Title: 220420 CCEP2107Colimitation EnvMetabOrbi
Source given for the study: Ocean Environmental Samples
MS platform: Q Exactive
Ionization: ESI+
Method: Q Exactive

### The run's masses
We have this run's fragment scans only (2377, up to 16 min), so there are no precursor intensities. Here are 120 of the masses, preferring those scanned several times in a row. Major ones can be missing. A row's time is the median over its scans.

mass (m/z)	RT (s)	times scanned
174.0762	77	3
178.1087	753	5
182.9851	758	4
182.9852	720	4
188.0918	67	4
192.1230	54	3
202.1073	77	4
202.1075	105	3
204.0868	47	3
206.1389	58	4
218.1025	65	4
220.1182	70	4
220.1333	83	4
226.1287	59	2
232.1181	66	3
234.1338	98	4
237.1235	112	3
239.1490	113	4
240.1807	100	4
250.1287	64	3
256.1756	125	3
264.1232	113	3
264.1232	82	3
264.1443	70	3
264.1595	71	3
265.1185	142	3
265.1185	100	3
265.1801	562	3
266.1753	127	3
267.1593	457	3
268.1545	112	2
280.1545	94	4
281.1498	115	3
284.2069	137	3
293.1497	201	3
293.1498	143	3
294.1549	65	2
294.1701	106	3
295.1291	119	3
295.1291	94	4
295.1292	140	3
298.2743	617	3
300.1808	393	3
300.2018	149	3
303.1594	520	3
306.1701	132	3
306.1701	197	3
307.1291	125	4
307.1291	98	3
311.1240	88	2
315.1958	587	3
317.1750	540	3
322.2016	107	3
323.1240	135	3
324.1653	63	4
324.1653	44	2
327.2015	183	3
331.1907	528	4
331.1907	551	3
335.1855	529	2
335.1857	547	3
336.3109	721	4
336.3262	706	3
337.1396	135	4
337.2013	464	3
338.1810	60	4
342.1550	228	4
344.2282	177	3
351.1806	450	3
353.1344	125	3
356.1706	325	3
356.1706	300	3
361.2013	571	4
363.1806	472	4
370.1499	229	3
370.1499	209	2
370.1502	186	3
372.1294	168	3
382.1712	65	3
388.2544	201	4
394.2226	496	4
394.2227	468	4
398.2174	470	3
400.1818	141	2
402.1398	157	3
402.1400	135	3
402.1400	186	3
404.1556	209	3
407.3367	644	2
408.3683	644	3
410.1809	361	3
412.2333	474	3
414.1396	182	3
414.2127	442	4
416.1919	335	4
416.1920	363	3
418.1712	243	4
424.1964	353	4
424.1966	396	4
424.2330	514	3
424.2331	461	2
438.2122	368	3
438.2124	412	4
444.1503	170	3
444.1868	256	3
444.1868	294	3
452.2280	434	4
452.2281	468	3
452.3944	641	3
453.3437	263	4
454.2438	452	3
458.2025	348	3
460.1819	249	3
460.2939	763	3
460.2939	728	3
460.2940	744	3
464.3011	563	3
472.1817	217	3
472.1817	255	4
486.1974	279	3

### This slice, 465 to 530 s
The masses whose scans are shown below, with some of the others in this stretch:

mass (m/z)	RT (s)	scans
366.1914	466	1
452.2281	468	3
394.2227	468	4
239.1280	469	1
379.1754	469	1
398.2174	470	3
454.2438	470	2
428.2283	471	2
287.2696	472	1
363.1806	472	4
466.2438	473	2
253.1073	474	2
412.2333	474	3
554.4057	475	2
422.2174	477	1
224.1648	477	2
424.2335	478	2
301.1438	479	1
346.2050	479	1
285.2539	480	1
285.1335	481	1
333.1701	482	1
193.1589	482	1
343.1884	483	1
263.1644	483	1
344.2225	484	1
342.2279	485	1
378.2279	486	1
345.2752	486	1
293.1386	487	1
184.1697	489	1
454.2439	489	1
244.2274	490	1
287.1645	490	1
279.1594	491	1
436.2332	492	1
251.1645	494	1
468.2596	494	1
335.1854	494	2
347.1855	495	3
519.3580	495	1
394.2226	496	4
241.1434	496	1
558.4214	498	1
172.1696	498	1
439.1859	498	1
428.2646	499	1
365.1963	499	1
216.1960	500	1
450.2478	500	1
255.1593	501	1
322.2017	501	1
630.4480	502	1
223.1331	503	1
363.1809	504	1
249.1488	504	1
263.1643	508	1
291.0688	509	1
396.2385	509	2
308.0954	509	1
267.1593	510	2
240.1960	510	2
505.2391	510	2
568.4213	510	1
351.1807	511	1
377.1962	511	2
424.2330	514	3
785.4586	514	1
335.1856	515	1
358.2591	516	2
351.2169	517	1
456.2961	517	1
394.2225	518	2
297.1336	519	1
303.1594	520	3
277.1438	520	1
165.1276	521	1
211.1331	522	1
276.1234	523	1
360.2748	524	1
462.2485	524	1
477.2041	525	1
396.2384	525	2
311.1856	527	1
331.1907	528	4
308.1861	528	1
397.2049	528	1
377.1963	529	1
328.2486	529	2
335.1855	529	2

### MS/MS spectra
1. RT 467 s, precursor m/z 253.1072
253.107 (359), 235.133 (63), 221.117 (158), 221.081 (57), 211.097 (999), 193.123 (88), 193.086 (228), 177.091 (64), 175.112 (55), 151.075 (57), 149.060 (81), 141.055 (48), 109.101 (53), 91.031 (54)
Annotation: Ion formula C13H17O5+; adduct and structure open.
Peak assignments:
  253.107 = precursor
  221.081 = C12H13O4+
  211.097 = C11H15O4+
  193.086 = C11H13O3+
  177.091 = C11H13O2+
  175.112 = C12H15O+
  151.075 = C9H11O2+
  149.060 = C9H9O2+
  141.055 = C7H9O3+
  109.101 = C8H13+

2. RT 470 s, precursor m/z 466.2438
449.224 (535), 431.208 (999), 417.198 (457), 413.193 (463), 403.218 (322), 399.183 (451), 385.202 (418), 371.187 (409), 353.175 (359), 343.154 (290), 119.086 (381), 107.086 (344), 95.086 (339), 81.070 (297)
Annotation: Likely formula C24H32O8 ([M+NH4]+, ion C24H36NO8+).
Peak assignments:
  431.208 = C24H31O7+
  385.202 = C23H29O5+
  353.175 = C22H25O4+
  119.086 = C9H11+
  107.086 = C8H11+
  95.086 = C7H11+
  81.070 = C6H9+

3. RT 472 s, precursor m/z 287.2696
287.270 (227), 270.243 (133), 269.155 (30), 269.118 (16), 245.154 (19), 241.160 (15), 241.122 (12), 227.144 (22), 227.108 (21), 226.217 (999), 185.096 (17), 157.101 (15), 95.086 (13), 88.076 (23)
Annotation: Likely formula C16H34N2O2 ([M+H]+, ion C16H35N2O2+).
Structure candidates for C16H34N2O2 [M+H]+, most likely first:
  46% N-[2-(2-hydroxyethylamino)ethyl]dodecanamide, CCCCCCCCCCCC(=O)NCCNCCO
  54% none of these
Peak assignments:
  287.270 = precursor
  270.243 = C16H32NO2+
  226.217 = C14H28NO+

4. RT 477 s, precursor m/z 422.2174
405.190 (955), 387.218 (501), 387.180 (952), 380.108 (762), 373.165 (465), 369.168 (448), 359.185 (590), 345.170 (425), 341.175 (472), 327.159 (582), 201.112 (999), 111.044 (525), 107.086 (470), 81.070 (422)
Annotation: Likely formula C22H28O7 ([M+NH4]+, ion C22H32NO7+).
Peak assignments:
  405.190 = C22H29O7+
  387.180 = C22H27O6+
  373.165 = C21H25O6+
  359.185 = C21H27O5+
  345.170 = C20H25O5+
  341.175 = C21H25O4+
  327.159 = C20H23O4+
  201.112 = C10H17O4+
  111.044 = C6H7O2+
  107.086 = C8H11+
  81.070 = C6H9+

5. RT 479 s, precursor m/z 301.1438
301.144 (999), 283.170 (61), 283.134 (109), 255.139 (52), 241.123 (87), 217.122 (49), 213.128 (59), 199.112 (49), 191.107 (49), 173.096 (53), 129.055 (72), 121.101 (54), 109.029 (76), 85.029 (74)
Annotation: Ion formula C18H21O4+; adduct and structure open.
Peak assignments:
  301.144 = precursor
  283.134 = C18H19O3+
  255.139 = C17H19O2+
  241.123 = C16H17O2+
  217.122 = C14H17O2+
  213.128 = C15H17O+
  199.112 = C14H15O+
  191.107 = C12H15O2+
  173.096 = C12H13O+
  129.055 = C6H9O3+
  121.101 = C9H13+
  109.029 = C6H5O2+
  85.029 = C4H5O2+

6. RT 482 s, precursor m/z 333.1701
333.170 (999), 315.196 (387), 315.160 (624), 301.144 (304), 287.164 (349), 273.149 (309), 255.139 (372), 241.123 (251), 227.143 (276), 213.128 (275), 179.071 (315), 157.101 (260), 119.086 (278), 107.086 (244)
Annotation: Ion formula C19H25O5+; adduct and structure open.
Peak assignments:
  333.170 = precursor
  315.160 = C19H23O4+
  301.144 = C18H21O4+
  287.164 = C18H23O3+
  273.149 = C17H21O3+
  255.139 = C17H19O2+
  241.123 = C16H17O2+
  227.143 = C16H19O+
  213.128 = C15H17O+
  179.071 = C10H11O3+
  157.101 = C12H13+
  119.086 = C9H11+
  107.086 = C8H11+

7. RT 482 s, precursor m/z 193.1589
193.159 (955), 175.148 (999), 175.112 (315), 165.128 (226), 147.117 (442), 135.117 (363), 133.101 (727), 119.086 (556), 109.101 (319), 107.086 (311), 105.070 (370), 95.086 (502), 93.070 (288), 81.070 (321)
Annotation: Ion formula C13H21O+; adduct and structure open.
Peak assignments:
  193.159 = precursor
  175.148 = C13H19+
  165.128 = C11H17O+
  147.117 = C11H15+
  135.117 = C10H15+
  133.101 = C10H13+
  119.086 = C9H11+
  109.101 = C8H13+
  107.086 = C8H11+
  105.070 = C8H9+
  95.086 = C7H11+
  93.070 = C7H9+
  81.070 = C6H9+

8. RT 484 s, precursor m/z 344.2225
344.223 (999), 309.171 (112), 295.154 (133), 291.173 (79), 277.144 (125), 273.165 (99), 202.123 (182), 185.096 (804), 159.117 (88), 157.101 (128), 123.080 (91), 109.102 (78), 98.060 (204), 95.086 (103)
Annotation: Ion formula C21H30NO3+; adduct and structure open.
Peak assignments:
  344.223 = precursor
  273.165 = C21H21+
  202.123 = C13H16NO+
  185.096 = C13H13O+
  159.117 = C12H15+
  157.101 = C12H13+
  123.080 = C8H11O+
  109.102 = C8H13+
  98.060 = C5H8NO+
  95.086 = C7H11+

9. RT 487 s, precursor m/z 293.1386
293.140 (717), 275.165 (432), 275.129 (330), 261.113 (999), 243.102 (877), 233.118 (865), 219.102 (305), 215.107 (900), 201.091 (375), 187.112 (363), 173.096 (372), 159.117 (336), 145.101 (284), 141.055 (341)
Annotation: Ion formula C16H21O5+; adduct and structure open.
Peak assignments:
  293.140 = precursor
  261.113 = C15H17O4+
  243.102 = C15H15O3+
  233.118 = C14H17O3+
  219.102 = C13H15O3+
  215.107 = C14H15O2+
  201.091 = C13H13O2+
  187.112 = C13H15O+
  173.096 = C12H13O+
  159.117 = C12H15+
  145.101 = C11H13+
  141.055 = C7H9O3+

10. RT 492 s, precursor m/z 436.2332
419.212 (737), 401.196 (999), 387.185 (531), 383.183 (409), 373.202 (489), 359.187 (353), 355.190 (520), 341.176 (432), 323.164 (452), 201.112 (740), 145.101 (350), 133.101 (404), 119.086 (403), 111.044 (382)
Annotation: Likely formula C23H30O7 ([M+NH4]+, ion C23H34NO7+).
Peak assignments:
  401.196 = C23H29O6+
  373.202 = C22H29O5+
  359.187 = C21H27O5+
  355.190 = C22H27O4+
  341.176 = C21H25O4+
  323.164 = C21H23O3+
  201.112 = C10H17O4+
  145.101 = C11H13+
  133.101 = C10H13+
  119.086 = C9H11+
  111.044 = C6H7O2+

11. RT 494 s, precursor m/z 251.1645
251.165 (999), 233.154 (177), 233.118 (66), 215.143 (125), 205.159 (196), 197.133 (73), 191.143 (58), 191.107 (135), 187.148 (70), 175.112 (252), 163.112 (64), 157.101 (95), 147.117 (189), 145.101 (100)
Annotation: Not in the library, but it fragments like Damsin (C=C1C(=O)OC2C1CCC(C)C1CCC(=O)C12C) offset by +2.0157 = +H2. Formula C15H22O3, [M+H]+. Probably two more hydrogens (a reduced form); the site is not known. The formula is firmer than the structure.
Peak assignments:
  251.165 = precursor
  233.154 = C15H21O2+
  215.143 = C15H19O+
  205.159 = C14H21O+
  197.133 = C15H17+
  191.143 = C13H19O+
  191.107 = C12H15O2+
  187.148 = C14H19+
  175.112 = C12H15O+
  163.112 = C11H15O+
  157.101 = C12H13+
  147.117 = C11H15+
  145.101 = C11H13+

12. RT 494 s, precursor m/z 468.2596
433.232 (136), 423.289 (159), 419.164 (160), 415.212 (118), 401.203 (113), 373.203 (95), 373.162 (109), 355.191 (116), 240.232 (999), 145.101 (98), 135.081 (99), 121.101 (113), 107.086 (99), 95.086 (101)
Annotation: Ion formula C24H38NO8+; adduct and structure open.
Peak assignments:
  415.212 = C24H31O6+
  355.191 = C22H27O4+
  240.232 = C15H30NO+
  145.101 = C11H13+
  135.081 = C9H11O+
  121.101 = C9H13+
  107.086 = C8H11+
  95.086 = C7H11+

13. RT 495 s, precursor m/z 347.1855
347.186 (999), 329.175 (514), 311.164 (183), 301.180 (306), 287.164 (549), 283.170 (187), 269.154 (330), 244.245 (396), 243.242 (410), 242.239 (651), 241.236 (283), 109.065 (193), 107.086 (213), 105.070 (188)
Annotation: Ion formula C20H27O5+; adduct and structure open. A better scan would help confirm this.
Peak assignments:
  347.186 = precursor
  329.175 = C20H25O4+
  311.164 = C20H23O3+
  301.180 = C19H25O3+
  287.164 = C18H23O3+
  283.170 = C19H23O2+
  269.154 = C18H21O2+
  109.065 = C7H9O+
  107.086 = C8H11+
  105.070 = C8H9+

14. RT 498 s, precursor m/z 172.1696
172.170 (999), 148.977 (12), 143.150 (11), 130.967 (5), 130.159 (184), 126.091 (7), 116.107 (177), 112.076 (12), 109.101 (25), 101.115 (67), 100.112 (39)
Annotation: Likely formula C10H21NO ([M+H]+, ion C10H22NO+).
Structure candidates for C10H21NO [M+H]+, most likely first:
  12% N,N-Dibutylacetamide, CCCCN(CCCC)C(C)=O
  88% none of these
Peak assignments:
  172.170 = precursor
  130.159 = C8H20N+
  116.107 = C6H14NO+
  109.101 = C8H13+
  100.112 = C6H14N+

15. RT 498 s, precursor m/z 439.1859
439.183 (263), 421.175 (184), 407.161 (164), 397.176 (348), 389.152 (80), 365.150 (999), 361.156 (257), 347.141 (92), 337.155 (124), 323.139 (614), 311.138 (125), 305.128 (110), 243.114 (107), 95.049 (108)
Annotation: Likely formula C24H26N2O6 ([M+H]+, ion C24H27N2O6+).
Peak assignments:
  439.183 = precursor
  407.161 = C23H23N2O5+
  397.176 = C22H25N2O5+
  365.150 = C21H21N2O4+
  361.156 = C22H21N2O3+
  347.141 = C21H19N2O3+
  337.155 = C20H21N2O3+
  323.139 = C19H19N2O3+
  311.138 = C18H19N2O3+
  305.128 = C19H17N2O2+
  95.049 = C6H7O+

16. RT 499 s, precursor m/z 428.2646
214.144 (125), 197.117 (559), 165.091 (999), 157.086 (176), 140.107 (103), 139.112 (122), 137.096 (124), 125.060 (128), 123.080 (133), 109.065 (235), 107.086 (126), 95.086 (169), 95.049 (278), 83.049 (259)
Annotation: Ion formula C22H38NO7+; adduct and structure open.
Peak assignments:
  214.144 = C11H20NO3+
  197.117 = C11H17O3+
  165.091 = C10H13O2+
  157.086 = C8H13O3+
  140.107 = C8H14NO+
  139.112 = C9H15O+
  137.096 = C9H13O+
  125.060 = C7H9O2+
  123.080 = C8H11O+
  109.065 = C7H9O+
  107.086 = C8H11+
  95.086 = C7H11+
  95.049 = C6H7O+
  83.049 = C5H7O+

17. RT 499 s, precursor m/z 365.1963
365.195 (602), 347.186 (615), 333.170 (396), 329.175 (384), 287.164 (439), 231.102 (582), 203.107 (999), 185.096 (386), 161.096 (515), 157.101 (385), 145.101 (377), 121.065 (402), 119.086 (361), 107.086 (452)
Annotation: Ion formula C20H29O6+; adduct and structure open.
Peak assignments:
  365.195 = precursor
  347.186 = C20H27O5+
  333.170 = C19H25O5+
  329.175 = C20H25O4+
  287.164 = C18H23O3+
  231.102 = C14H15O3+
  203.107 = C13H15O2+
  185.096 = C13H13O+
  161.096 = C11H13O+
  157.101 = C12H13+
  145.101 = C11H13+
  121.065 = C8H9O+
  119.086 = C9H11+
  107.086 = C8H11+

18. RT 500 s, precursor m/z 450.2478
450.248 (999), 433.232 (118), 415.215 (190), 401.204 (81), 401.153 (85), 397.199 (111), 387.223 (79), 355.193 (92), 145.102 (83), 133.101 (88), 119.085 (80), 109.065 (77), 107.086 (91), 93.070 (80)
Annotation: Likely formula C24H32O7 ([M+NH4]+, ion C24H36NO7+). A better scan would help confirm this.
Peak assignments:
  450.248 = precursor
  145.102 = C11H13+
  133.101 = C10H13+
  119.085 = C9H11+
  109.065 = C7H9O+
  107.086 = C8H11+
  93.070 = C7H9+

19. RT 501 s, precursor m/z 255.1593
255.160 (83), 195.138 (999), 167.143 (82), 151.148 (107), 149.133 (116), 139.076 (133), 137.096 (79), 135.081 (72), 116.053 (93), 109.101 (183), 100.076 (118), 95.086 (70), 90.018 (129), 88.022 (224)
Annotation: Likely formula C14H22O4 ([M+H]+, ion C14H23O4+).
Peak assignments:
  255.160 = precursor
  195.138 = C12H19O2+
  167.143 = C11H19O+
  151.148 = C11H19+
  149.133 = C11H17+
  139.076 = C8H11O2+
  137.096 = C9H13O+
  135.081 = C9H11O+
  109.101 = C8H13+
  95.086 = C7H11+

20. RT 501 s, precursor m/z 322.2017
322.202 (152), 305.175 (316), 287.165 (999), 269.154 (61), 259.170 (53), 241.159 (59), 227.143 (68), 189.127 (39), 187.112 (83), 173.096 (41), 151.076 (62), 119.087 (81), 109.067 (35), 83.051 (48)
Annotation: Level 3: related to the [M+NH4]+ ion of Psilostachyin B, C=C1C(=O)OC2C1CCC(C)=C1CCC(=O)OC12C, with +C3H6 (+42.0470 Da). Ion C18H28NO4+, neutral C18H24O4. The link is tentative.
Peak assignments:
  322.202 = precursor
  305.175 = C18H25O4+
  287.165 = C18H23O3+
  269.154 = C18H21O2+
  259.170 = C17H23O2+
  241.159 = C17H21O+
  227.143 = C16H19O+
  189.127 = C13H17O+
  187.112 = C13H15O+

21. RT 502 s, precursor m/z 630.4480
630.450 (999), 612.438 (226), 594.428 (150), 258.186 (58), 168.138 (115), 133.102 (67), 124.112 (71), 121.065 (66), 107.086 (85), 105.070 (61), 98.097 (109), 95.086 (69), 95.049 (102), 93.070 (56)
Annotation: Ion formula probably C36H60N3O6+.
Peak assignments:
  630.450 = precursor
  612.438 = C36H58N3O5+
  594.428 = C36H56N3O4+
  258.186 = C17H24NO+
  168.138 = C10H18NO+
  133.102 = C10H13+
  124.112 = C8H14N+
  121.065 = C8H9O+
  107.086 = C8H11+
  105.070 = C8H9+
  98.097 = C6H12N+
  95.086 = C7H11+
  95.049 = C6H7O+
  93.070 = C7H9+

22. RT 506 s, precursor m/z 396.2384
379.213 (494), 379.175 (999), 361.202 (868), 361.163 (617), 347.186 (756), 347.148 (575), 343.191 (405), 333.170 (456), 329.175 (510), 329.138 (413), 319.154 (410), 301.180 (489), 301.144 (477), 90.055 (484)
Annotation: Ion formula C21H34NO6+; adduct and structure open.
Peak assignments:
  361.202 = C21H29O5+
  347.186 = C20H27O5+
  343.191 = C21H27O4+
  333.170 = C19H25O5+
  329.175 = C20H25O4+
  319.154 = C18H23O5+
  301.180 = C19H25O3+
  301.144 = C18H21O4+

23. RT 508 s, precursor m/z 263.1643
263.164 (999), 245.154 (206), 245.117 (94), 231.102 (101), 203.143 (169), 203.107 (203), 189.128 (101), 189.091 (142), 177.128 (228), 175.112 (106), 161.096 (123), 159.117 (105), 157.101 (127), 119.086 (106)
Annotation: Level 3: related to the [M+H-H2O]+ ion of artemisinin, CC1CCC2C(C)C(=O)OC3OC4(C)CCC1C32OO4, with +CH2 -O (-1.9793 Da). That gives C16H23O3+. The link is tentative.
Peak assignments:
  263.164 = precursor
  245.154 = C16H21O2+
  203.143 = C14H19O+
  189.128 = C13H17O+
  189.091 = C12H13O2+
  177.128 = C12H17O+
  175.112 = C12H15O+
  161.096 = C11H13O+
  159.117 = C12H15+
  157.101 = C12H13+
  119.086 = C9H11+

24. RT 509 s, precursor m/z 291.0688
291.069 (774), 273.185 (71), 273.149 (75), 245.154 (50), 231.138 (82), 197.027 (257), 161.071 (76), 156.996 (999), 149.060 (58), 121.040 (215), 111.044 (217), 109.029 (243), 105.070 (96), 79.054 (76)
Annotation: Tentatively 4-((4-(Allyloxy)phenyl)sulfonyl)phenol, C=CCOc1ccc(S(=O)(=O)c2ccc(O)cc2)cc1 or a related isomer (C15H14O4S, [M+H]+).
Structure candidates for C15H14O4S [M+H]+, most likely first:
  18% 4-((4-(Allyloxy)phenyl)sulfonyl)phenol, C=CCOc1ccc(S(=O)(=O)c2ccc(O)cc2)cc1
  10% 4-(4-hydroxyphenyl)sulfonyl-2-prop-2-enylphenol, C=CCc1cc(S(=O)(=O)c2ccc(O)cc2)ccc1O
  72% none of these
Peak assignments:
  291.069 = precursor
  197.027 = C9H9O3S+
  156.996 = C6H5O3S+
  149.060 = C9H9O2+
  111.044 = C6H7O2+
  109.029 = C6H5O2+
  105.070 = C8H9+
  79.054 = C6H7+

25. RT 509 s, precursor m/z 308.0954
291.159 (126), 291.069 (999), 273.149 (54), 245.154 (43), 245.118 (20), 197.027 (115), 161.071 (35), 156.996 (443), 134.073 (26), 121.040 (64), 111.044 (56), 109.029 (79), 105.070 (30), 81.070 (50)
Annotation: Appears at about the same time as scan 24, and the two masses fit one molecule, C15H14O4S, as [M+H]+ there and [M+NH4]+ here. That would make the ion C15H18NO4S+.
Peak assignments:
  291.069 = C15H15O4S+
  197.027 = C9H9O3S+
  156.996 = C6H5O3S+
  111.044 = C6H7O2+
  109.029 = C6H5O2+
  81.070 = C6H9+

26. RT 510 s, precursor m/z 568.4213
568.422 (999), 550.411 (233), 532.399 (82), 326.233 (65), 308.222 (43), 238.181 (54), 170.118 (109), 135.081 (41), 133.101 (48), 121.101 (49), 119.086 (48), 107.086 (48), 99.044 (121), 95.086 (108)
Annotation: Ion formula C32H58NO7+; adduct and structure open.
Peak assignments:
  568.422 = precursor
  550.411 = C32H56NO6+
  532.399 = C32H54NO5+
  326.233 = C18H32NO4+
  308.222 = C18H30NO3+
  238.181 = C14H24NO2+
  170.118 = C9H16NO2+
  135.081 = C9H11O+
  133.101 = C10H13+
  121.101 = C9H13+
  119.086 = C9H11+
  107.086 = C8H11+
  99.044 = C5H7O2+
  95.086 = C7H11+

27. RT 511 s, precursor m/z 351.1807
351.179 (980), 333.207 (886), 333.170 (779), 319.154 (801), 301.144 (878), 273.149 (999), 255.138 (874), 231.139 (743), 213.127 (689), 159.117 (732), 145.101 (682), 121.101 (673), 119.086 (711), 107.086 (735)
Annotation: Likely formula C19H26O6 ([M+H]+, ion C19H27O6+).
Peak assignments:
  351.179 = precursor
  333.170 = C19H25O5+
  319.154 = C18H23O5+
  301.144 = C18H21O4+
  273.149 = C17H21O3+
  255.138 = C17H19O2+
  231.139 = C15H19O2+
  213.127 = C15H17O+
  159.117 = C12H15+
  145.101 = C11H13+
  121.101 = C9H13+
  119.086 = C9H11+
  107.086 = C8H11+

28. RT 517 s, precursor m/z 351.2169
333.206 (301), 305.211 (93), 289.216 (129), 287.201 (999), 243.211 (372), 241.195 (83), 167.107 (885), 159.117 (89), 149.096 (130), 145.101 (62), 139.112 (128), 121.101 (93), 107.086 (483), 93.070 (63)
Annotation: Ion formula C20H31O5+; adduct and structure open.
Peak assignments:
  333.206 = C20H29O4+
  305.211 = C19H29O3+
  289.216 = C19H29O2+
  287.201 = C19H27O2+
  243.211 = C18H27+
  241.195 = C18H25+
  167.107 = C10H15O2+
  159.117 = C12H15+
  149.096 = C10H13O+
  145.101 = C11H13+
  139.112 = C9H15O+
  121.101 = C9H13+
  107.086 = C8H11+
  93.070 = C7H9+

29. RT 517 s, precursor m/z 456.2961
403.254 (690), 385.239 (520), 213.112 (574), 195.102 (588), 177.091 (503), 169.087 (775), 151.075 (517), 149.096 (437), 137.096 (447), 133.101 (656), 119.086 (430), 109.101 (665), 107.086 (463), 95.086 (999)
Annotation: Likely formula C24H38O7 ([M+NH4]+, ion C24H42NO7+).
Peak assignments:
  213.112 = C11H17O4+
  195.102 = C11H15O3+
  177.091 = C11H13O2+
  169.087 = C9H13O3+
  151.075 = C9H11O2+
  149.096 = C10H13O+
  137.096 = C9H13O+
  133.101 = C10H13+
  119.086 = C9H11+
  109.101 = C8H13+
  107.086 = C8H11+
  95.086 = C7H11+

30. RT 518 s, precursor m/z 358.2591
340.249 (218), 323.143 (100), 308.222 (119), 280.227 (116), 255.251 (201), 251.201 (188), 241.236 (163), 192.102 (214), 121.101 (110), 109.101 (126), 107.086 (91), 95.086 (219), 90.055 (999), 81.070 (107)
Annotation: Likely formula C19H35NO5 ([M+H]+, ion C19H36NO5+). Class: Carboxylic acids and derivatives.
Peak assignments:
  340.249 = C19H34NO4+
  308.222 = C18H30NO3+
  280.227 = C17H30NO2+
  251.201 = C16H27O2+
  192.102 = C11H14NO2+
  121.101 = C9H13+
  109.101 = C8H13+
  107.086 = C8H11+
  95.086 = C7H11+
  90.055 = C3H8NO2+
  81.070 = C6H9+

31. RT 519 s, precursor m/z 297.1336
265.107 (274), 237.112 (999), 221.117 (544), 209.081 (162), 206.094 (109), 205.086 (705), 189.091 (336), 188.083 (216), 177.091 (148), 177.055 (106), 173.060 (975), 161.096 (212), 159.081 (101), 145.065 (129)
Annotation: Likely formula C15H20O6 ([M+H]+, ion C15H21O6+).
Peak assignments:
  265.107 = C14H17O5+
  237.112 = C13H17O4+
  221.117 = C13H17O3+
  209.081 = C11H13O4+
  206.094 = C12H14O3+•
  205.086 = C12H13O3+
  189.091 = C12H13O2+
  188.083 = C12H12O2+•
  177.091 = C11H13O2+
  177.055 = C10H9O3+
  161.096 = C11H13O+
  159.081 = C11H11O+
  145.065 = C10H9O+

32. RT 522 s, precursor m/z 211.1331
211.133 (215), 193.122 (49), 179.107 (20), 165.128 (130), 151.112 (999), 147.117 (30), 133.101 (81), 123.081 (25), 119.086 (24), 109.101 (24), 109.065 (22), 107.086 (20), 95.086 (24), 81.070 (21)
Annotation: Likely formula C12H18O3 ([M+H]+, ion C12H19O3+).
Structure candidates for C12H18O3 [M+H]+, most likely first:
  21% Jasmonic acid, CCC=CCC1C(=O)CCC1CC(=O)O
  9% CCCc1oc(CCC(=O)O)c(C)c1C (in silico)
  70% none of these
Peak assignments:
  211.133 = precursor
  193.122 = C12H17O2+
  165.128 = C11H17O+
  151.112 = C10H15O+
  133.101 = C10H13+

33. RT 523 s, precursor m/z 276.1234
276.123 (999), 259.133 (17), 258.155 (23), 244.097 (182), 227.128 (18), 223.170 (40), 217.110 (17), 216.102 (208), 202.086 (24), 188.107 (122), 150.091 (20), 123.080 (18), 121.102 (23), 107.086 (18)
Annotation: Ion formula C15H18NO4+; adduct and structure open.
Peak assignments:
  276.123 = precursor
  244.097 = C14H14NO3+
  216.102 = C13H14NO2+
  202.086 = C12H12NO2+
  188.107 = C12H14NO+
  150.091 = C9H12NO+
  123.080 = C8H11O+
  121.102 = C9H13+
  107.086 = C8H11+

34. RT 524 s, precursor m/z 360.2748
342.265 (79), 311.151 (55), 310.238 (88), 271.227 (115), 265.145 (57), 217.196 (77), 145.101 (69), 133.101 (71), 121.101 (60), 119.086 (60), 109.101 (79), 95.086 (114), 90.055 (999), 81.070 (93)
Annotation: Likely formula C19H37NO5 ([M+H]+, ion C19H38NO5+). Class: Carboxylic acids and derivatives.
Peak assignments:
  342.265 = C19H36NO4+
  310.238 = C18H32NO3+
  271.227 = C16H31O3+
  217.196 = C16H25+
  145.101 = C11H13+
  133.101 = C10H13+
  121.101 = C9H13+
  119.086 = C9H11+
  109.101 = C8H13+
  95.086 = C7H11+
  90.055 = C3H8NO2+
  81.070 = C6H9+

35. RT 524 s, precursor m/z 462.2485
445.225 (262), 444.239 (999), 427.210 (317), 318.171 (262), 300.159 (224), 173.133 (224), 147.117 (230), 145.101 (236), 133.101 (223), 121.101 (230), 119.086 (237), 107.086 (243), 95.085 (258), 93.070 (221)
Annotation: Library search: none. No confident formula. Small ions: 173.133 C13H17+, 147.117 C11H15+, 145.101 C11H13+, 133.101 C10H13+, 121.101 C9H13+, 119.086 C9H11+, 107.086 C8H11+, 95.085 C7H11+, 93.070 C7H9+.

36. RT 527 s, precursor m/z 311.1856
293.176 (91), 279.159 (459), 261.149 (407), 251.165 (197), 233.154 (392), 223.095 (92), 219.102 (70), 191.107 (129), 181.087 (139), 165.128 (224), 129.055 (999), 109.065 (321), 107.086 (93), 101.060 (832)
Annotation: Ion formula C17H27O5+; adduct and structure open.
Peak assignments:
  293.176 = C17H25O4+
  279.159 = C16H23O4+
  261.149 = C16H21O3+
  251.165 = C15H23O3+
  233.154 = C15H21O2+
  191.107 = C12H15O2+
  181.087 = C10H13O3+
  165.128 = C11H17O+
  129.055 = C6H9O3+
  109.065 = C7H9O+
  107.086 = C8H11+
  101.060 = C5H9O2+

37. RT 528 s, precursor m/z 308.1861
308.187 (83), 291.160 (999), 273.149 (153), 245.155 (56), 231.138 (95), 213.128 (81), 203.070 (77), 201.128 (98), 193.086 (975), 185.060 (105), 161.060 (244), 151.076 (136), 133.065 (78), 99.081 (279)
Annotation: Likely formula C17H22O4 ([M+NH4]+, ion C17H26NO4+).
Peak assignments:
  308.187 = precursor
  291.160 = C17H23O4+
  273.149 = C17H21O3+
  245.155 = C16H21O2+
  231.138 = C15H19O2+
  213.128 = C15H17O+
  201.128 = C14H17O+
  193.086 = C11H13O3+
  161.060 = C10H9O2+
  151.076 = C9H11O2+
  133.065 = C9H9O+
  99.081 = C6H11O+

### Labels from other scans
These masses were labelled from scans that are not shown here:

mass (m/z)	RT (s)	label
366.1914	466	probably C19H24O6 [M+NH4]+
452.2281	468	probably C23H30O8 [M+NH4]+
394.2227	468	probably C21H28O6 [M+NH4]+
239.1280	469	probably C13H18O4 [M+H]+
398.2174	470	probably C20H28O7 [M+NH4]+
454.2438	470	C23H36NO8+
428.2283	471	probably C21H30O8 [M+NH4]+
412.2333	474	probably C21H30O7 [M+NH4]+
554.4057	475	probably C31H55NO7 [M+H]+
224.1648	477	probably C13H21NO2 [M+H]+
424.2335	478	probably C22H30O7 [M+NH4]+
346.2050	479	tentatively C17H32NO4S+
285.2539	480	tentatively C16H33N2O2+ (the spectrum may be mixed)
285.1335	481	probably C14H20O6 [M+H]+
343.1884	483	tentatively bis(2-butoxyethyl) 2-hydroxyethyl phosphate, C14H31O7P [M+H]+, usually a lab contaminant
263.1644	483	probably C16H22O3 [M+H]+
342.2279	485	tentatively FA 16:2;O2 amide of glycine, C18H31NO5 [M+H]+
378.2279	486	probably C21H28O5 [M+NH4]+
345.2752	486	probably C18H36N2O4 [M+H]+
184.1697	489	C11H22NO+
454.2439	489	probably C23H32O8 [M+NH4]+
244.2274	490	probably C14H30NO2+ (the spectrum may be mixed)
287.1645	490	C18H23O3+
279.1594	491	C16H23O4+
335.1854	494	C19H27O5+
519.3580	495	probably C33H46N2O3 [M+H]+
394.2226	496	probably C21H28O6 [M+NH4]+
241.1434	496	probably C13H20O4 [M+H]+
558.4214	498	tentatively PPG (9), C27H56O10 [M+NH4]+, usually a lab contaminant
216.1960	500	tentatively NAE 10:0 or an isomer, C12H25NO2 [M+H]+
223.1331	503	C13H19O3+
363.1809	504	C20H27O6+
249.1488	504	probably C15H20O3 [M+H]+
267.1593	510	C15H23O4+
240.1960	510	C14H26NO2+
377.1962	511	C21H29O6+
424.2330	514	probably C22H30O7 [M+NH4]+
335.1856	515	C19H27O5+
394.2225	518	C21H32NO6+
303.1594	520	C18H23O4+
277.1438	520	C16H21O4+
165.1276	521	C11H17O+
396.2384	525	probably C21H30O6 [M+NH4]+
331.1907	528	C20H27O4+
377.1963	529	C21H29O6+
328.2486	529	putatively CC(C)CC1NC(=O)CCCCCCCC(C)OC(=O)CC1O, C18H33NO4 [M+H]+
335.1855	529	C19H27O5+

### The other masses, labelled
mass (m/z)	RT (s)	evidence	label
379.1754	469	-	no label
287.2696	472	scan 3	probably C16H34N2O2 [M+H]+
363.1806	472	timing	probably [M+H-H2O]+ of the molecule that gives 398.2174 (C20H28O7)
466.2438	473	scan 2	probably C24H32O8 [M+NH4]+
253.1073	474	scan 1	C13H17O5+
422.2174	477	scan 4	probably C22H28O7 [M+NH4]+
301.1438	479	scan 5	C18H21O4+
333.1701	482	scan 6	C19H25O5+
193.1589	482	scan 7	C13H21O+
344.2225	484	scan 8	C21H30NO3+
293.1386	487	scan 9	C16H21O5+
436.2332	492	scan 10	probably C23H30O7 [M+NH4]+
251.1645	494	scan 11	probably C15H22O3 [M+H]+
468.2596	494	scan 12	C24H38NO8+
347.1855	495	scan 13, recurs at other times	probably C20H27O5+ (perhaps background, or a peak's tail)
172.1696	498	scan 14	probably C10H21NO [M+H]+
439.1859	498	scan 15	probably C24H26N2O6 [M+H]+
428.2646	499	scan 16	C22H38NO7+
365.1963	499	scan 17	C20H29O6+
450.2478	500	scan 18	probably C24H32O7 [M+NH4]+
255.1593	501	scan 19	probably C14H22O4 [M+H]+
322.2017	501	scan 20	probably C18H24O4 [M+NH4]+
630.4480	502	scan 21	tentatively C36H60N3O6+
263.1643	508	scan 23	C16H23O3+
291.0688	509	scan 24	tentatively 4-((4-(Allyloxy)phenyl)sulfonyl)phenol or an isomer, C15H14O4S [M+H]+, usually a lab contaminant
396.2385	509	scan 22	C21H34NO6+
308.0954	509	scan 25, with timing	probably [M+NH4]+ of the molecule that gives 291.0688 (tentatively 4-((4-(Allyloxy)phenyl)sulfonyl)phenol or an isomer), usually a lab contaminant
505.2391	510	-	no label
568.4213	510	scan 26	C32H58NO7+
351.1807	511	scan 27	probably C19H26O6 [M+H]+
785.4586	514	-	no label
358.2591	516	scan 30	probably C19H35NO5 [M+H]+
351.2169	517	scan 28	C20H31O5+
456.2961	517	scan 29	probably C24H38O7 [M+NH4]+
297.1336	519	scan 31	probably C15H20O6 [M+H]+
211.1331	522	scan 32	probably C12H18O3 [M+H]+
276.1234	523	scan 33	C15H18NO4+
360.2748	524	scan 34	probably C19H37NO5 [M+H]+
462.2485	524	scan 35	no label
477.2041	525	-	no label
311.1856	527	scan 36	C17H27O5+
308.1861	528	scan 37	probably C17H22O4 [M+NH4]+
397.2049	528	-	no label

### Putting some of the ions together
- At 470 s, 2 masses probably come from one molecule, C20H28O7: 398.2174 [M+NH4]+ and 363.1806 [M+H-H2O]+.
- At 509 s, 2 masses probably come from one molecule, tentatively 4-((4-(Allyloxy)phenyl)sulfonyl)phenol or an isomer (C15H14O4S), usually a lab contaminant: 291.0688 [M+H]+ and 308.0954 [M+NH4]+.